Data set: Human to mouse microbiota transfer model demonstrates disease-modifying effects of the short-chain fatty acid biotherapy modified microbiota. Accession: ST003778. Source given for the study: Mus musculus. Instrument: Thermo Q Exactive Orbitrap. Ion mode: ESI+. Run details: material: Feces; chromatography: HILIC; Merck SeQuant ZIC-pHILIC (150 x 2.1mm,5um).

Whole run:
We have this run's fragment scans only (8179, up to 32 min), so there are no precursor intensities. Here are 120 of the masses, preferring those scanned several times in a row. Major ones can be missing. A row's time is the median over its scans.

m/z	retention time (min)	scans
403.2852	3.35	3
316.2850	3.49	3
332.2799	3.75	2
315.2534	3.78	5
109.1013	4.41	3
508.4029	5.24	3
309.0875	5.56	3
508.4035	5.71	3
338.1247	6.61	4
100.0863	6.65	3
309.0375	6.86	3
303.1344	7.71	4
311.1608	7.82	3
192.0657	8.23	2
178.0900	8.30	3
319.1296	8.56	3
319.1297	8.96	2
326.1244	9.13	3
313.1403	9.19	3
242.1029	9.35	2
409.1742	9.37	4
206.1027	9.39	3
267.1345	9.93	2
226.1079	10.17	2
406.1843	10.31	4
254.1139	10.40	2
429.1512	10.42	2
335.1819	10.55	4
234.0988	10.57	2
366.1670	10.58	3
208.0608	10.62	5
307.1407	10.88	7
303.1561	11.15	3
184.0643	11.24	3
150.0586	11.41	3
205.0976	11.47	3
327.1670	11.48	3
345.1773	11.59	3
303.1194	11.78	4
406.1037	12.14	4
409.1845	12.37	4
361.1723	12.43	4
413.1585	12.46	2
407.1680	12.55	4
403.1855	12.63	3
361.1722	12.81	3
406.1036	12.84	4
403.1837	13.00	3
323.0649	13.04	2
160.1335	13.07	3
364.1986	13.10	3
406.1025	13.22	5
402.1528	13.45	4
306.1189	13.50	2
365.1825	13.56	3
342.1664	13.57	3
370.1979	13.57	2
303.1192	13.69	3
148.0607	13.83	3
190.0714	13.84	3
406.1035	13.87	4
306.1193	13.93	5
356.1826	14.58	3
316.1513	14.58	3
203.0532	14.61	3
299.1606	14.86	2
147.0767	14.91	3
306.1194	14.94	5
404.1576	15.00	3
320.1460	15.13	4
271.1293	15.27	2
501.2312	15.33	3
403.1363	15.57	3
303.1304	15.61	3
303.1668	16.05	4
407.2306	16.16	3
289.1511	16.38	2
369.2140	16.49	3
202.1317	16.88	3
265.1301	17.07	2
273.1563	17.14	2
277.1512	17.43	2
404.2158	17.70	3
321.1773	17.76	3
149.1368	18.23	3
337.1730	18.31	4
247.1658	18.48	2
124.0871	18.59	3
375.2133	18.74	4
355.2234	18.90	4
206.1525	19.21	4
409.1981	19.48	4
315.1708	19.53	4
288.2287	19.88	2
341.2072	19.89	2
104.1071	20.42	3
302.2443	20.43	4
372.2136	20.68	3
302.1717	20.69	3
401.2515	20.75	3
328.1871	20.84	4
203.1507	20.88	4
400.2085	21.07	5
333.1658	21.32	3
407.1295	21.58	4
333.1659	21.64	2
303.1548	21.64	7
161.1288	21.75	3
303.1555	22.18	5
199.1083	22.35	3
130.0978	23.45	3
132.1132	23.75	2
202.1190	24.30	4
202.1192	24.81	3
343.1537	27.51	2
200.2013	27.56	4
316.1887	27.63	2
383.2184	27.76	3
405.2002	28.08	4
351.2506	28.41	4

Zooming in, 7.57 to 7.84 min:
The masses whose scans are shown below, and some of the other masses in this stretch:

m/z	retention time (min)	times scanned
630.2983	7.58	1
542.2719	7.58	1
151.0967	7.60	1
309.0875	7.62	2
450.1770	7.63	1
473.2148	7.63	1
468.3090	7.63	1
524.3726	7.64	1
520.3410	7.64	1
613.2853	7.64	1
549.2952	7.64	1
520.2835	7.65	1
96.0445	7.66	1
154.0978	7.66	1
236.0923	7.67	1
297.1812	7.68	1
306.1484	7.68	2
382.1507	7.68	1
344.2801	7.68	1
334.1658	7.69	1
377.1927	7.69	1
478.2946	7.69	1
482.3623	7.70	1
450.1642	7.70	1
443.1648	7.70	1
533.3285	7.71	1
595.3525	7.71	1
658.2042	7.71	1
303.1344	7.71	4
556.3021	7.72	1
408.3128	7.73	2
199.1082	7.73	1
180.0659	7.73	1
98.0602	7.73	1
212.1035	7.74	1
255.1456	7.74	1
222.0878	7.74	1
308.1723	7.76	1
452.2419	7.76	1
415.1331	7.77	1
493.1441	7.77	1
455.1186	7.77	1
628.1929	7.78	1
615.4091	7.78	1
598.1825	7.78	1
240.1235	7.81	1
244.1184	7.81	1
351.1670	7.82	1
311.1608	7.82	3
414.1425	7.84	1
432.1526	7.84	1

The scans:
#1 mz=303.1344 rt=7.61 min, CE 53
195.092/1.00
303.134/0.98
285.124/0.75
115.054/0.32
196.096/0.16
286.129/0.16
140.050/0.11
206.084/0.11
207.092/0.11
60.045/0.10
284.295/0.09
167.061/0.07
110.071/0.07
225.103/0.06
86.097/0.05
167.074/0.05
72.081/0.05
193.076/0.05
Tentatively Aspergillspin B, OCC(O)C(O)CC(O)c1nccc2c1[nH]c1ccccc12 (C16H18N2O4, [M+H]+). Class: Harmala alkaloids.
Assigned peaks:
  m/z 60.045 C2H6NO+
  m/z 72.081 C4H10N+
  m/z 86.097 C5H12N+
  m/z 115.054 C9H7+
  m/z 140.050 C10H6N+
  m/z 167.061 C11H7N2+
  m/z 193.076 C13H9N2+
  m/z 195.092 C13H11N2+
  m/z 206.084 C14H10N2+•
  m/z 207.092 C14H11N2+
  m/z 225.103 C14H13N2O+ (loss of C2H6O3)
  m/z 285.124 C16H17N2O3+ (loss of H2O)
  m/z 303.134 C16H19N2O4+ precursor
Possible structures for C16H18N2O4 [M+H]+ (probability):
  Aspergillspin B, OCC(O)C(O)CC(O)c1nccc2c1[nH]c1ccccc12 57%
  not listed 43%

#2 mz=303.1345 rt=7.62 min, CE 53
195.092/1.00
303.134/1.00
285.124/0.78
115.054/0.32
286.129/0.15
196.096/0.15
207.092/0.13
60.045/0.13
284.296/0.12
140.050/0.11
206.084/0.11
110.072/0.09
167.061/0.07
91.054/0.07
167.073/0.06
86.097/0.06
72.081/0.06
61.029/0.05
Tentatively Aspergillspin B, OCC(O)C(O)CC(O)c1nccc2c1[nH]c1ccccc12 (C16H18N2O4, [M+H]+). Class: Harmala alkaloids.
Assigned peaks:
  m/z 60.045 C2H6NO+
  m/z 61.029 C2H5O2+
  m/z 72.081 C4H10N+
  m/z 86.097 C5H12N+
  m/z 91.054 C7H7+
  m/z 115.054 C9H7+
  m/z 140.050 C10H6N+
  m/z 167.061 C11H7N2+
  m/z 195.092 C13H11N2+
  m/z 206.084 C14H10N2+•
  m/z 207.092 C14H11N2+
  m/z 285.124 C16H17N2O3+ (loss of H2O)
  m/z 303.134 C16H19N2O4+ precursor
Possible structures for C16H18N2O4 [M+H]+ (probability):
  Aspergillspin B, OCC(O)C(O)CC(O)c1nccc2c1[nH]c1ccccc12 57%
  not listed 43%

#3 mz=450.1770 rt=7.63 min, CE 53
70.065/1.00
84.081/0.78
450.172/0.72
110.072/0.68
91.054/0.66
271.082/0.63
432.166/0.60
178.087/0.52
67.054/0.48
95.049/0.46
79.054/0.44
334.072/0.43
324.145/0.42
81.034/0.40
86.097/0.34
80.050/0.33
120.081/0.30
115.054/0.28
Losses from the precursor: H2O to 432.166. By mass alone: 120.081 C8H10N+, 115.054 C9H7+, 110.072 C5H8N3+, 95.049 C6H7O+, 91.054 C7H7+, 86.097 C5H12N+, 84.081 C5H10N+, 81.034 C5H5O+, 80.050 C5H6N+, 79.054 C6H7+, 70.065 C4H8N+, 67.054 C5H7+. Often a marker: 120.081 (phenylalanine immonium), 110.072 (histidine immonium), 91.054 (benzyl or tropylium); isomers are possible. The spectrum may be mixed.

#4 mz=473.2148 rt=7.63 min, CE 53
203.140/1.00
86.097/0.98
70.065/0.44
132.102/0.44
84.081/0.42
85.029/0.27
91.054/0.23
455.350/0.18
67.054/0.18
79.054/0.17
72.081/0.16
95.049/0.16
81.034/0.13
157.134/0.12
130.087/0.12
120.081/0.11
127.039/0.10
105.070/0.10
By mass alone: 157.134 C8H17N2O+, 132.102 C6H14NO2+, 130.087 C6H12NO2+, 127.039 C6H7O3+, 120.081 C8H10N+, 105.070 C8H9+, 95.049 C6H7O+, 91.054 C7H7+, 86.097 C5H12N+, 85.029 C4H5O2+, 84.081 C5H10N+, 81.034 C5H5O+, 79.054 C6H7+, 72.081 C4H10N+, 70.065 C4H8N+, 67.054 C5H7+. Often a marker: 91.054 (benzyl or tropylium), 86.097 (leucine or isoleucine immonium), 84.081 (lysine or pipecolate immonium); isomers are possible. Tentative formulas, best first: C21H33N2O10+, score 0.27.

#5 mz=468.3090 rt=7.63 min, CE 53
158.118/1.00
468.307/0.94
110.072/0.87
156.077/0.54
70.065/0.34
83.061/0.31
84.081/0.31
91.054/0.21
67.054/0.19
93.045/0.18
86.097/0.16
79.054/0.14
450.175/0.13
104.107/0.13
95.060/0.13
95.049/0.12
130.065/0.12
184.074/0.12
By mass alone: 158.118 C8H16NO2+, 156.077 C6H10N3O2+, 130.065 C9H8N+, 110.072 C5H8N3+, 104.107 C5H14NO+, 95.060 C5H7N2+, 95.049 C6H7O+, 93.045 C5H5N2+, 91.054 C7H7+, 86.097 C5H12N+, 84.081 C5H10N+, 83.061 C4H7N2+, 79.054 C6H7+, 70.065 C4H8N+, 67.054 C5H7+. Often a marker: 110.072 (histidine immonium), 91.054 (benzyl or tropylium), 84.081 (lysine or pipecolate immonium); isomers are possible. Tentative formulas, best first: C25H38N7O2+, score 0.31. The spectrum may be mixed.

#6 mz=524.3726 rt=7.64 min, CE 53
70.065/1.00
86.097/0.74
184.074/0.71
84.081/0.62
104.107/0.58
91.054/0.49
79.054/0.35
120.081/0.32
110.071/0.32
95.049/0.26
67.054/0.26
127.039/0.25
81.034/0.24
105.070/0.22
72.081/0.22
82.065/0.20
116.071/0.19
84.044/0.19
Best ion formula, uncertain: C26H55NO7P+. The call may need more than this one scan. The spectrum may be mixed.
Assigned peaks:
  m/z 67.054 C5H7+
  m/z 70.065 C4H8N+
  m/z 72.081 C4H10N+
  m/z 79.054 C6H7+
  m/z 81.034 C5H5O+
  m/z 82.065 C5H8N+
  m/z 84.044 C4H6NO+
  m/z 84.081 C5H10N+
  m/z 86.097 C5H12N+
  m/z 91.054 C7H7+
  m/z 95.049 C6H7O+
  m/z 104.107 C5H14NO+
  m/z 105.070 C8H9+
  m/z 116.071 C5H10NO2+
  m/z 120.081 C8H10N+
  m/z 127.039 C6H7O3+
  m/z 184.074 C5H15NO4P+

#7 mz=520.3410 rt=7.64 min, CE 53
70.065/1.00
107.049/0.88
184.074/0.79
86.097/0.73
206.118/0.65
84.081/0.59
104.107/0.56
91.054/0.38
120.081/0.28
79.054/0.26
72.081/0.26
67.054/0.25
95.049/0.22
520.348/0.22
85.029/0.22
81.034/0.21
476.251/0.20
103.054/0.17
A weak lead: LPC 18:2, C26H50NO7P, [M+H]+. The spectrum may be mixed.
Assigned peaks:
  m/z 67.054 C5H7+
  m/z 70.065 C4H8N+
  m/z 72.081 C4H10N+
  m/z 79.054 C6H7+
  m/z 81.034 C5H5O+
  m/z 84.081 C5H10N+
  m/z 85.029 C4H5O2+
  m/z 86.097 C5H12N+
  m/z 91.054 C7H7+
  m/z 95.049 C6H7O+
  m/z 103.054 C8H7+
  m/z 104.107 C5H14NO+
  m/z 107.049 C7H7O+
  m/z 120.081 C8H10N+
  m/z 184.074 C5H15NO4P+
  m/z 206.118 C12H16NO2+

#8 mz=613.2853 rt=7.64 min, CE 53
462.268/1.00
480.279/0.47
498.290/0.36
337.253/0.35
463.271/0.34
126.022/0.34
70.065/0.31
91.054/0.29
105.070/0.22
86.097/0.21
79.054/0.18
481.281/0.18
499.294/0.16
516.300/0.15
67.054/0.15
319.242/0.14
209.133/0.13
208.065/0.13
Ion formula C26H49N2O10S2+; adduct and structure open. Class: Steroids and steroid derivatives.
Assigned peaks:
  m/z 67.054 C5H7+
  m/z 70.065 C4H8N+
  m/z 79.054 C6H7+
  m/z 86.097 C5H12N+
  m/z 91.054 C7H7+
  m/z 105.070 C8H9+
  m/z 126.022 C2H8NO3S+
  m/z 208.065 C7H14NO4S+
  m/z 209.133 C16H17+
  m/z 516.300 C26H46NO7S+ (loss of H3NO3S)

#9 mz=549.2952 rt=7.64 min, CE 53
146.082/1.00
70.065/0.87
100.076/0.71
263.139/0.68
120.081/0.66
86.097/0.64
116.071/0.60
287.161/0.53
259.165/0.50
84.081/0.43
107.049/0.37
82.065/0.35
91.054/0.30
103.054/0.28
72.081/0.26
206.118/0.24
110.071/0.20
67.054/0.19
C27H41N4O8+; most likely C27H40N4O8 as [M+H]+. No structure assigned. Class: Carboxylic acids and derivatives.
Assigned peaks:
  m/z 67.054 C5H7+
  m/z 70.065 C4H8N+
  m/z 72.081 C4H10N+
  m/z 82.065 C5H8N+
  m/z 84.081 C5H10N+
  m/z 86.097 C5H12N+
  m/z 91.054 C7H7+
  m/z 100.076 C5H10NO+
  m/z 103.054 C8H7+
  m/z 107.049 C7H7O+
  m/z 110.071 C5H8N3+
  m/z 116.071 C5H10NO2+
  m/z 120.081 C8H10N+
  m/z 146.082 C6H12NO3+
  m/z 206.118 C12H16NO2+
  m/z 259.165 C12H23N2O4+
  m/z 263.139 C14H19N2O3+
  m/z 287.161 C13H23N2O5+

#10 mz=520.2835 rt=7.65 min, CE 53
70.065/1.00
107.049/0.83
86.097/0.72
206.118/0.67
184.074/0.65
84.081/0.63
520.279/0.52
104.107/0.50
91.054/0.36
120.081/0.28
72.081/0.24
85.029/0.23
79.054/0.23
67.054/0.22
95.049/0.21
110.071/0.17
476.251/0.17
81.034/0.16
By mass alone: 120.081 C8H10N+, 110.071 C5H8N3+, 107.049 C7H7O+, 104.107 C5H14NO+, 95.049 C6H7O+, 91.054 C7H7+, 86.097 C5H12N+, 85.029 C4H5O2+, 84.081 C5H10N+, 81.034 C5H5O+, 79.054 C6H7+, 72.081 C4H10N+, 70.065 C4H8N+, 67.054 C5H7+. Often a marker: 120.081 (phenylalanine immonium), 110.071 (histidine immonium), 104.107 (choline); isomers are possible. The spectrum may be mixed.

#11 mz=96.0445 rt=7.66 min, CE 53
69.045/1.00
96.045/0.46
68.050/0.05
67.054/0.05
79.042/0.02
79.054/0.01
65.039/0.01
Best ion formula, uncertain: C5H6NO+. The call may need more than this one scan. Some main peaks are unassigned, so the spectrum may be mixed.

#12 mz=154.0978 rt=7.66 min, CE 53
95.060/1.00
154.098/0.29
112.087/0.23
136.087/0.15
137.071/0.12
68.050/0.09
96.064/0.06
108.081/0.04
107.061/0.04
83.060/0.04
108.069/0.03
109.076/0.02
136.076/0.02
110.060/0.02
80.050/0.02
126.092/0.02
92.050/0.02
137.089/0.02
Neutral formula C7H11N3O ([M+H]+); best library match N-Acetylhistamine, SMILES CC(O)=NCCc1cnc[nH]1. Belongs to Carboxylic acids and derivatives.
Assigned peaks:
  m/z 68.050 C4H6N+ (loss of C3H6N2O)
  m/z 83.060 C4H7N2+ from *Cc1cnc[nH]1
  m/z 95.060 C5H7N2+ from *CCc1cnc[nH]1
  m/z 112.087 C5H10N3+ (loss of C2H2O)
  m/z 136.087 C7H10N3+ (loss of H2O)
  m/z 154.098 C7H12N3O+ precursor

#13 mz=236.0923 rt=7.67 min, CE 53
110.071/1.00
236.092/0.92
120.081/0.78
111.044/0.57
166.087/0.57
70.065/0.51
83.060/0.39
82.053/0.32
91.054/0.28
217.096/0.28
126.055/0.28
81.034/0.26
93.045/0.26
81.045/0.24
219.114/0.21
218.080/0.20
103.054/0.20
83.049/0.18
Best ion formula, uncertain: C12H14NO4+.
Assigned peaks:
  m/z 70.065 C4H8N+
  m/z 81.034 C5H5O+
  m/z 83.049 C5H7O+
  m/z 91.054 C7H7+
  m/z 103.054 C8H7+
  m/z 111.044 C6H7O2+
  m/z 120.081 C8H10N+
  m/z 126.055 C6H8NO2+
  m/z 166.087 C9H12NO2+ (loss of C3H2O2)
  m/z 236.092 C12H14NO4+ precursor

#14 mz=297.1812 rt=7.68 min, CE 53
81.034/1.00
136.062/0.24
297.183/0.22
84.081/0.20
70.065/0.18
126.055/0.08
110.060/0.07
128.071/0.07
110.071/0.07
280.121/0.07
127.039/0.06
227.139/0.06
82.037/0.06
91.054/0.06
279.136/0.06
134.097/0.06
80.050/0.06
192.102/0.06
By mass alone: 136.062 C5H6N5+, 134.097 C9H12N+, 128.071 C6H10NO2+, 127.039 C6H7O3+, 126.055 C6H8NO2+, 110.071 C5H8N3+, 110.060 C6H8NO+, 91.054 C7H7+, 84.081 C5H10N+, 81.034 C5H5O+, 80.050 C5H6N+, 70.065 C4H8N+. Often a marker: 136.062 (protonated adenine), 84.081 (lysine or pipecolate immonium), 70.065 (proline immonium); isomers are possible. Tentative formulas, best first: C15H25N2O4+, score 0.33. The spectrum may be mixed.

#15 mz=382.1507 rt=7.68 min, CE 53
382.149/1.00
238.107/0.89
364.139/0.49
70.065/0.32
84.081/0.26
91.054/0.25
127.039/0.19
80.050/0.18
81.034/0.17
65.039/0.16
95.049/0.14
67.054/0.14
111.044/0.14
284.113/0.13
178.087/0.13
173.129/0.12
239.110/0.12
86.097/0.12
Best ion formula, uncertain: C18H24NO8+.
Assigned peaks:
  m/z 65.039 C5H5+
  m/z 67.054 C5H7+
  m/z 70.065 C4H8N+
  m/z 80.050 C5H6N+
  m/z 81.034 C5H5O+
  m/z 84.081 C5H10N+
  m/z 86.097 C5H12N+
  m/z 91.054 C7H7+
  m/z 95.049 C6H7O+
  m/z 111.044 C6H7O2+
  m/z 127.039 C6H7O3+
  m/z 178.087 C10H12NO2+
  m/z 284.113 C13H18NO6+ (loss of C5H6O2)
  m/z 364.139 C18H22NO7+ (loss of H2O)
  m/z 382.149 C18H24NO8+ precursor

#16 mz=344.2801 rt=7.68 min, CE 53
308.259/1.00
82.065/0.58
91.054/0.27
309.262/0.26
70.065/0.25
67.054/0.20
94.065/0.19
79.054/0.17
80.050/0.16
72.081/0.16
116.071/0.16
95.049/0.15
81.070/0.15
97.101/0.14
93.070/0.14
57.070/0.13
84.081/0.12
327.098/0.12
Ion formula C19H38NO4+; adduct and structure open.
Assigned peaks:
  m/z 57.070 C4H9+
  m/z 67.054 C5H7+
  m/z 70.065 C4H8N+
  m/z 72.081 C4H10N+
  m/z 79.054 C6H7+
  m/z 80.050 C5H6N+
  m/z 81.070 C6H9+
  m/z 82.065 C5H8N+
  m/z 84.081 C5H10N+
  m/z 91.054 C7H7+
  m/z 93.070 C7H9+
  m/z 94.065 C6H8N+
  m/z 95.049 C6H7O+
  m/z 97.101 C7H13+
  m/z 116.071 C5H10NO2+
  m/z 308.259 C19H34NO2+ (loss of 2 H2O)

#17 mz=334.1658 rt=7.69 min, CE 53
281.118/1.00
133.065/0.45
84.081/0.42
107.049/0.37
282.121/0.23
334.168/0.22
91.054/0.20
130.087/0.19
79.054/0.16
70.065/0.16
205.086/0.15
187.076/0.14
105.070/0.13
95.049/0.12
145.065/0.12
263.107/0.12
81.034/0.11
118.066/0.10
Best ion formula, uncertain: C18H24NO5+. The spectrum may be mixed.
Assigned peaks:
  m/z 70.065 C4H8N+
  m/z 79.054 C6H7+
  m/z 81.034 C5H5O+
  m/z 84.081 C5H10N+
  m/z 91.054 C7H7+
  m/z 95.049 C6H7O+
  m/z 105.070 C8H9+
  m/z 107.049 C7H7O+
  m/z 118.066 C8H8N+
  m/z 130.087 C6H12NO2+
  m/z 133.065 C9H9O+
  m/z 145.065 C10H9O+
  m/z 187.076 C12H11O2+
  m/z 205.086 C12H13O3+
  m/z 263.107 C18H15O2+
  m/z 281.118 C18H17O3+ (loss of 2 H2O + NH3)
  m/z 334.168 C18H24NO5+ precursor

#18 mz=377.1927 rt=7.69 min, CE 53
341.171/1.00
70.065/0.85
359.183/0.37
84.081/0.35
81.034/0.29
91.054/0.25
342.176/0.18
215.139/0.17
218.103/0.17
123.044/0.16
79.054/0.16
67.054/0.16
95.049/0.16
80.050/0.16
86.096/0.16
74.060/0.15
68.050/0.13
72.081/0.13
Best ion formula, uncertain: C16H29N2O8+. The call may need more than this one scan.
Assigned peaks:
  m/z 67.054 C5H7+
  m/z 68.050 C4H6N+
  m/z 70.065 C4H8N+
  m/z 72.081 C4H10N+
  m/z 74.060 C3H8NO+
  m/z 79.054 C6H7+
  m/z 80.050 C5H6N+
  m/z 81.034 C5H5O+
  m/z 84.081 C5H10N+
  m/z 86.096 C5H12N+
  m/z 91.054 C7H7+
  m/z 95.049 C6H7O+
  m/z 123.044 C7H7O2+
  m/z 215.139 C10H19N2O3+
  m/z 218.103 C9H16NO5+
  m/z 341.171 C16H25N2O6+ (loss of 2 H2O)
  m/z 359.183 C16H27N2O7+ (loss of H2O)

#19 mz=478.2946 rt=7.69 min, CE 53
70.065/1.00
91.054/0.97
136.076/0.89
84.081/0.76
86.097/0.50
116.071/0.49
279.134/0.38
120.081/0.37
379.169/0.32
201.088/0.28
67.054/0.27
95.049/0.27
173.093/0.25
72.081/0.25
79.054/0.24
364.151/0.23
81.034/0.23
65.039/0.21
By mass alone: 173.093 C7H13N2O3+, 136.076 C8H10NO+, 120.081 C8H10N+, 116.071 C5H10NO2+, 95.049 C6H7O+, 91.054 C7H7+, 86.097 C5H12N+, 84.081 C5H10N+, 81.034 C5H5O+, 79.054 C6H7+, 72.081 C4H10N+, 70.065 C4H8N+, 67.054 C5H7+, 65.039 C5H5+. Often a marker: 136.076 (tyrosine immonium), 120.081 (phenylalanine immonium), 91.054 (benzyl or tropylium); isomers are possible. The spectrum may be mixed.

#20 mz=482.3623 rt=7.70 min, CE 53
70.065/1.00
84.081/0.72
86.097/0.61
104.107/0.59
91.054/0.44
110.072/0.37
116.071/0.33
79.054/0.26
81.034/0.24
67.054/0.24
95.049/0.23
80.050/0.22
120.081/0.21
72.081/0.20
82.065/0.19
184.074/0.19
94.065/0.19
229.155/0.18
By mass alone: 120.081 C8H10N+, 116.071 C5H10NO2+, 110.072 C5H8N3+, 104.107 C5H14NO+, 95.049 C6H7O+, 94.065 C6H8N+, 91.054 C7H7+, 86.097 C5H12N+, 84.081 C5H10N+, 82.065 C5H8N+, 81.034 C5H5O+, 80.050 C5H6N+, 79.054 C6H7+, 72.081 C4H10N+, 70.065 C4H8N+, 67.054 C5H7+. Often a marker: 120.081 (phenylalanine immonium), 110.072 (histidine immonium), 104.107 (choline); isomers are possible. Tentative formulas, best first: C24H53NO6P+, score 0.29. The spectrum may be mixed.

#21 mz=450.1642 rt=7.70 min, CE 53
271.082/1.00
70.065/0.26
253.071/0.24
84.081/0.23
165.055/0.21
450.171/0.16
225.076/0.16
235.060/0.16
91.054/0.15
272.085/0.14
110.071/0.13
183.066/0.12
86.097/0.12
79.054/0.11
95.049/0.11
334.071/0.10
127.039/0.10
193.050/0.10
By mass alone: 127.039 C6H7O3+, 110.071 C5H8N3+, 95.049 C6H7O+, 91.054 C7H7+, 86.097 C5H12N+, 84.081 C5H10N+, 79.054 C6H7+, 70.065 C4H8N+. Often a marker: 84.081 (lysine or pipecolate immonium), 70.065 (proline immonium); isomers are possible. Tentative formulas, best first: C22H25N3NaO6+, score 0.30. The spectrum may be mixed.

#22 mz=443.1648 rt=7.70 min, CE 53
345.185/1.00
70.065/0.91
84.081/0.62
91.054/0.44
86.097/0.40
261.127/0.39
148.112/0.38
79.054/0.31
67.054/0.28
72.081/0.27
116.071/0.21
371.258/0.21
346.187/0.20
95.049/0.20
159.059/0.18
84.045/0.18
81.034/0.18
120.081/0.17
By mass alone: 148.112 C10H14N+, 120.081 C8H10N+, 116.071 C5H10NO2+, 95.049 C6H7O+, 91.054 C7H7+, 86.097 C5H12N+, 84.081 C5H10N+, 84.045 C4H6NO+, 81.034 C5H5O+, 79.054 C6H7+, 72.081 C4H10N+, 70.065 C4H8N+, 67.054 C5H7+. Often a marker: 120.081 (phenylalanine immonium), 91.054 (benzyl or tropylium), 86.097 (leucine or isoleucine immonium); isomers are possible.

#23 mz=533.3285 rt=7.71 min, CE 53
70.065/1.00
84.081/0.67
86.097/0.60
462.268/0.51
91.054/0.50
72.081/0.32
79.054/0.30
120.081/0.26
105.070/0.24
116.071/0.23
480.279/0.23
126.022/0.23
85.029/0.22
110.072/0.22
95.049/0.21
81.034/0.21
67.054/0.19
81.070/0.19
By mass alone: 120.081 C8H10N+, 116.071 C5H10NO2+, 110.072 C5H8N3+, 105.070 C8H9+, 95.049 C6H7O+, 91.054 C7H7+, 86.097 C5H12N+, 85.029 C4H5O2+, 84.081 C5H10N+, 81.070 C6H9+, 81.034 C5H5O+, 79.054 C6H7+, 72.081 C4H10N+, 70.065 C4H8N+, 67.054 C5H7+. Often a marker: 120.081 (phenylalanine immonium), 110.072 (histidine immonium), 91.054 (benzyl or tropylium); isomers are possible.

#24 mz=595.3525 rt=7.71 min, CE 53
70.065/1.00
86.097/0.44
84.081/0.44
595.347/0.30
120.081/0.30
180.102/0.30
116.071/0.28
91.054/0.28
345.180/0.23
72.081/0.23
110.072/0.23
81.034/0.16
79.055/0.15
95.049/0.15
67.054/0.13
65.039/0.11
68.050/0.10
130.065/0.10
By mass alone: 130.065 C9H8N+, 120.081 C8H10N+, 116.071 C5H10NO2+, 110.072 C5H8N3+, 95.049 C6H7O+, 91.054 C7H7+, 86.097 C5H12N+, 84.081 C5H10N+, 81.034 C5H5O+, 79.055 C6H7+, 72.081 C4H10N+, 70.065 C4H8N+, 68.050 C4H6N+, 67.054 C5H7+, 65.039 C5H5+. Often a marker: 120.081 (phenylalanine immonium), 110.072 (histidine immonium), 91.054 (benzyl or tropylium); isomers are possible.

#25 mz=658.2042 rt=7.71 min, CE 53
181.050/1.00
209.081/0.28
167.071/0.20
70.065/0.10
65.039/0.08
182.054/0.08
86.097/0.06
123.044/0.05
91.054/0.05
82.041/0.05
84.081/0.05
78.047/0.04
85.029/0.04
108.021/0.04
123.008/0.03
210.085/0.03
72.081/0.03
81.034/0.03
By mass alone: 167.071 C9H11O3+, 123.044 C7H7O2+, 86.097 C5H12N+, 70.065 C4H8N+, 65.039 C5H5+. Tentative formulas, best first: C34H32N3O11+, score 0.23.

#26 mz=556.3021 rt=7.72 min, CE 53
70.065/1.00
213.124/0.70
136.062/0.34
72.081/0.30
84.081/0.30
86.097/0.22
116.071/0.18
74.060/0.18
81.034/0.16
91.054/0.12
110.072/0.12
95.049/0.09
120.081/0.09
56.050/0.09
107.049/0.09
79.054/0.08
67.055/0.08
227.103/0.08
By mass alone: 136.062 C5H6N5+, 120.081 C8H10N+, 116.071 C5H10NO2+, 110.072 C5H8N3+, 107.049 C7H7O+, 95.049 C6H7O+, 91.054 C7H7+, 86.097 C5H12N+, 84.081 C5H10N+, 81.034 C5H5O+, 79.054 C6H7+, 74.060 C3H8NO+, 72.081 C4H10N+, 70.065 C4H8N+, 67.055 C5H7+, 56.050 C3H6N+. Often a marker: 136.062 (protonated adenine), 86.097 (leucine or isoleucine immonium), 84.081 (lysine or pipecolate immonium); isomers are possible.

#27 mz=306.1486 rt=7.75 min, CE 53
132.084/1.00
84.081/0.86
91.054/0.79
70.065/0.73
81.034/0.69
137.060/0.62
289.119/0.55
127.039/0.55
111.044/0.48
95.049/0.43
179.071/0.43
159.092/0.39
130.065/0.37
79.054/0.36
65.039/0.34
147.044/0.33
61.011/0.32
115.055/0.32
Tentative formulas, best first: C12H24N3O4S+, score 0.92. Top candidate: [M+H]+ of C12H23N3O4S. Assuming C12H24N3O4S+: fragment formulas: 179.071 C10H11O3+, 159.092 C10H11N2+, 147.044 C9H7O2+, 137.060 C8H9O2+, 132.084 C6H14NS+, 130.065 C9H8N+, 127.039 C6H7O3+, 115.055 C9H7+, 111.044 C6H7O2+, 95.049 C6H7O+, 91.054 C7H7+, 84.081 C5H10N+, 81.034 C5H5O+, 79.054 C6H7+, 70.065 C4H8N+, 65.039 C5H5+, 61.011 C2H5S+. The spectrum may be mixed.

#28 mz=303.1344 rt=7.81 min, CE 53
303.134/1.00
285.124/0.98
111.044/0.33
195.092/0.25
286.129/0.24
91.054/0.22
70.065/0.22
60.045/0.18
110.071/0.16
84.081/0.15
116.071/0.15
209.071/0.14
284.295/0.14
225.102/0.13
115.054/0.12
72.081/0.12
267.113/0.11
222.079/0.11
Tentatively Aspergillspin B, OCC(O)C(O)CC(O)c1nccc2c1[nH]c1ccccc12 or a related isomer (C16H18N2O4, [M+H]+).
Assigned peaks:
  m/z 60.045 C2H6NO+
  m/z 70.065 C4H8N+
  m/z 72.081 C4H10N+
  m/z 84.081 C5H10N+
  m/z 91.054 C7H7+
  m/z 111.044 C6H7O2+
  m/z 115.054 C9H7+
  m/z 116.071 C5H10NO2+
  m/z 195.092 C13H11N2+
  m/z 209.071 C13H9N2O+
  m/z 222.079 C14H10N2O+•
  m/z 225.102 C14H13N2O+ (loss of C2H6O3)
  m/z 267.113 C16H15N2O2+ (loss of 2 H2O)
  m/z 285.124 C16H17N2O3+ (loss of H2O)
  m/z 303.134 C16H19N2O4+ precursor
Possible structures for C16H18N2O4 [M+H]+ (probability):
  Aspergillspin B, OCC(O)C(O)CC(O)c1nccc2c1[nH]c1ccccc12 39%
  not listed 61%

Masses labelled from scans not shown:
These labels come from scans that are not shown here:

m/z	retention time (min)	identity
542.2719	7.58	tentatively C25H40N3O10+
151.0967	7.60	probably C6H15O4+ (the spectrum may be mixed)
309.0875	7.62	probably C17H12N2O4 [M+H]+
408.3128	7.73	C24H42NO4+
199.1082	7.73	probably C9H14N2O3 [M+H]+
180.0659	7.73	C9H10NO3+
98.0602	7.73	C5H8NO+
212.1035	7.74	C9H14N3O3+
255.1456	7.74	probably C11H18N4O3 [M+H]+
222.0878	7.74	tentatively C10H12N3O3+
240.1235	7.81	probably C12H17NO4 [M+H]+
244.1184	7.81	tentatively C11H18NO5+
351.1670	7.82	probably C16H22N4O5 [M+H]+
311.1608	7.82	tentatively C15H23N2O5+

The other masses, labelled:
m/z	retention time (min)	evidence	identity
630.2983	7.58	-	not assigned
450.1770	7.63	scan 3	not assigned
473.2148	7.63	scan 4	not assigned
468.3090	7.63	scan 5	not assigned
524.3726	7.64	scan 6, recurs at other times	tentatively C26H55NO7P+ (the spectrum may be mixed) (perhaps background, or a peak's tail)
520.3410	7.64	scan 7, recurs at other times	tentatively LPC 18:2, C26H50NO7P [M+H]+ (the spectrum may be mixed) (perhaps background, or a peak's tail)
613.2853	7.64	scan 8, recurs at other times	C26H49N2O10S2+ (perhaps background, or a peak's tail)
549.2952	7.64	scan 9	probably C27H40N4O8 [M+H]+
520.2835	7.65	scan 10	not assigned
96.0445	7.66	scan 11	tentatively C5H6NO+ (the spectrum may be mixed)
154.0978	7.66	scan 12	putatively N-Acetylhistamine, C7H11N3O [M+H]+
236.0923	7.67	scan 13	tentatively C12H14NO4+
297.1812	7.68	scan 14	not assigned
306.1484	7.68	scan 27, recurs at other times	not assigned (perhaps background, or a peak's tail)
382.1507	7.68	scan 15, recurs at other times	tentatively C18H24NO8+ (perhaps background, or a peak's tail)
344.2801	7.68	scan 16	C19H38NO4+
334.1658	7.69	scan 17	tentatively C18H24NO5+ (the spectrum may be mixed)
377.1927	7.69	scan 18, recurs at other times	tentatively C16H29N2O8+ (perhaps background, or a peak's tail)
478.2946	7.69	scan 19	not assigned
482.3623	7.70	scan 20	not assigned
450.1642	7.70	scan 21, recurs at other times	not assigned (perhaps background, or a peak's tail)
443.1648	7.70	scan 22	not assigned
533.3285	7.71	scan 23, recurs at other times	not assigned (perhaps background, or a peak's tail)
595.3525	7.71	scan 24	not assigned
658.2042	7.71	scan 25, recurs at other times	not assigned (perhaps background, or a peak's tail)
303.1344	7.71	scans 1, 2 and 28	tentatively Aspergillspin B, C16H18N2O4 [M+H]+
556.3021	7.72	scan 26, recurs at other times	not assigned (perhaps background, or a peak's tail)
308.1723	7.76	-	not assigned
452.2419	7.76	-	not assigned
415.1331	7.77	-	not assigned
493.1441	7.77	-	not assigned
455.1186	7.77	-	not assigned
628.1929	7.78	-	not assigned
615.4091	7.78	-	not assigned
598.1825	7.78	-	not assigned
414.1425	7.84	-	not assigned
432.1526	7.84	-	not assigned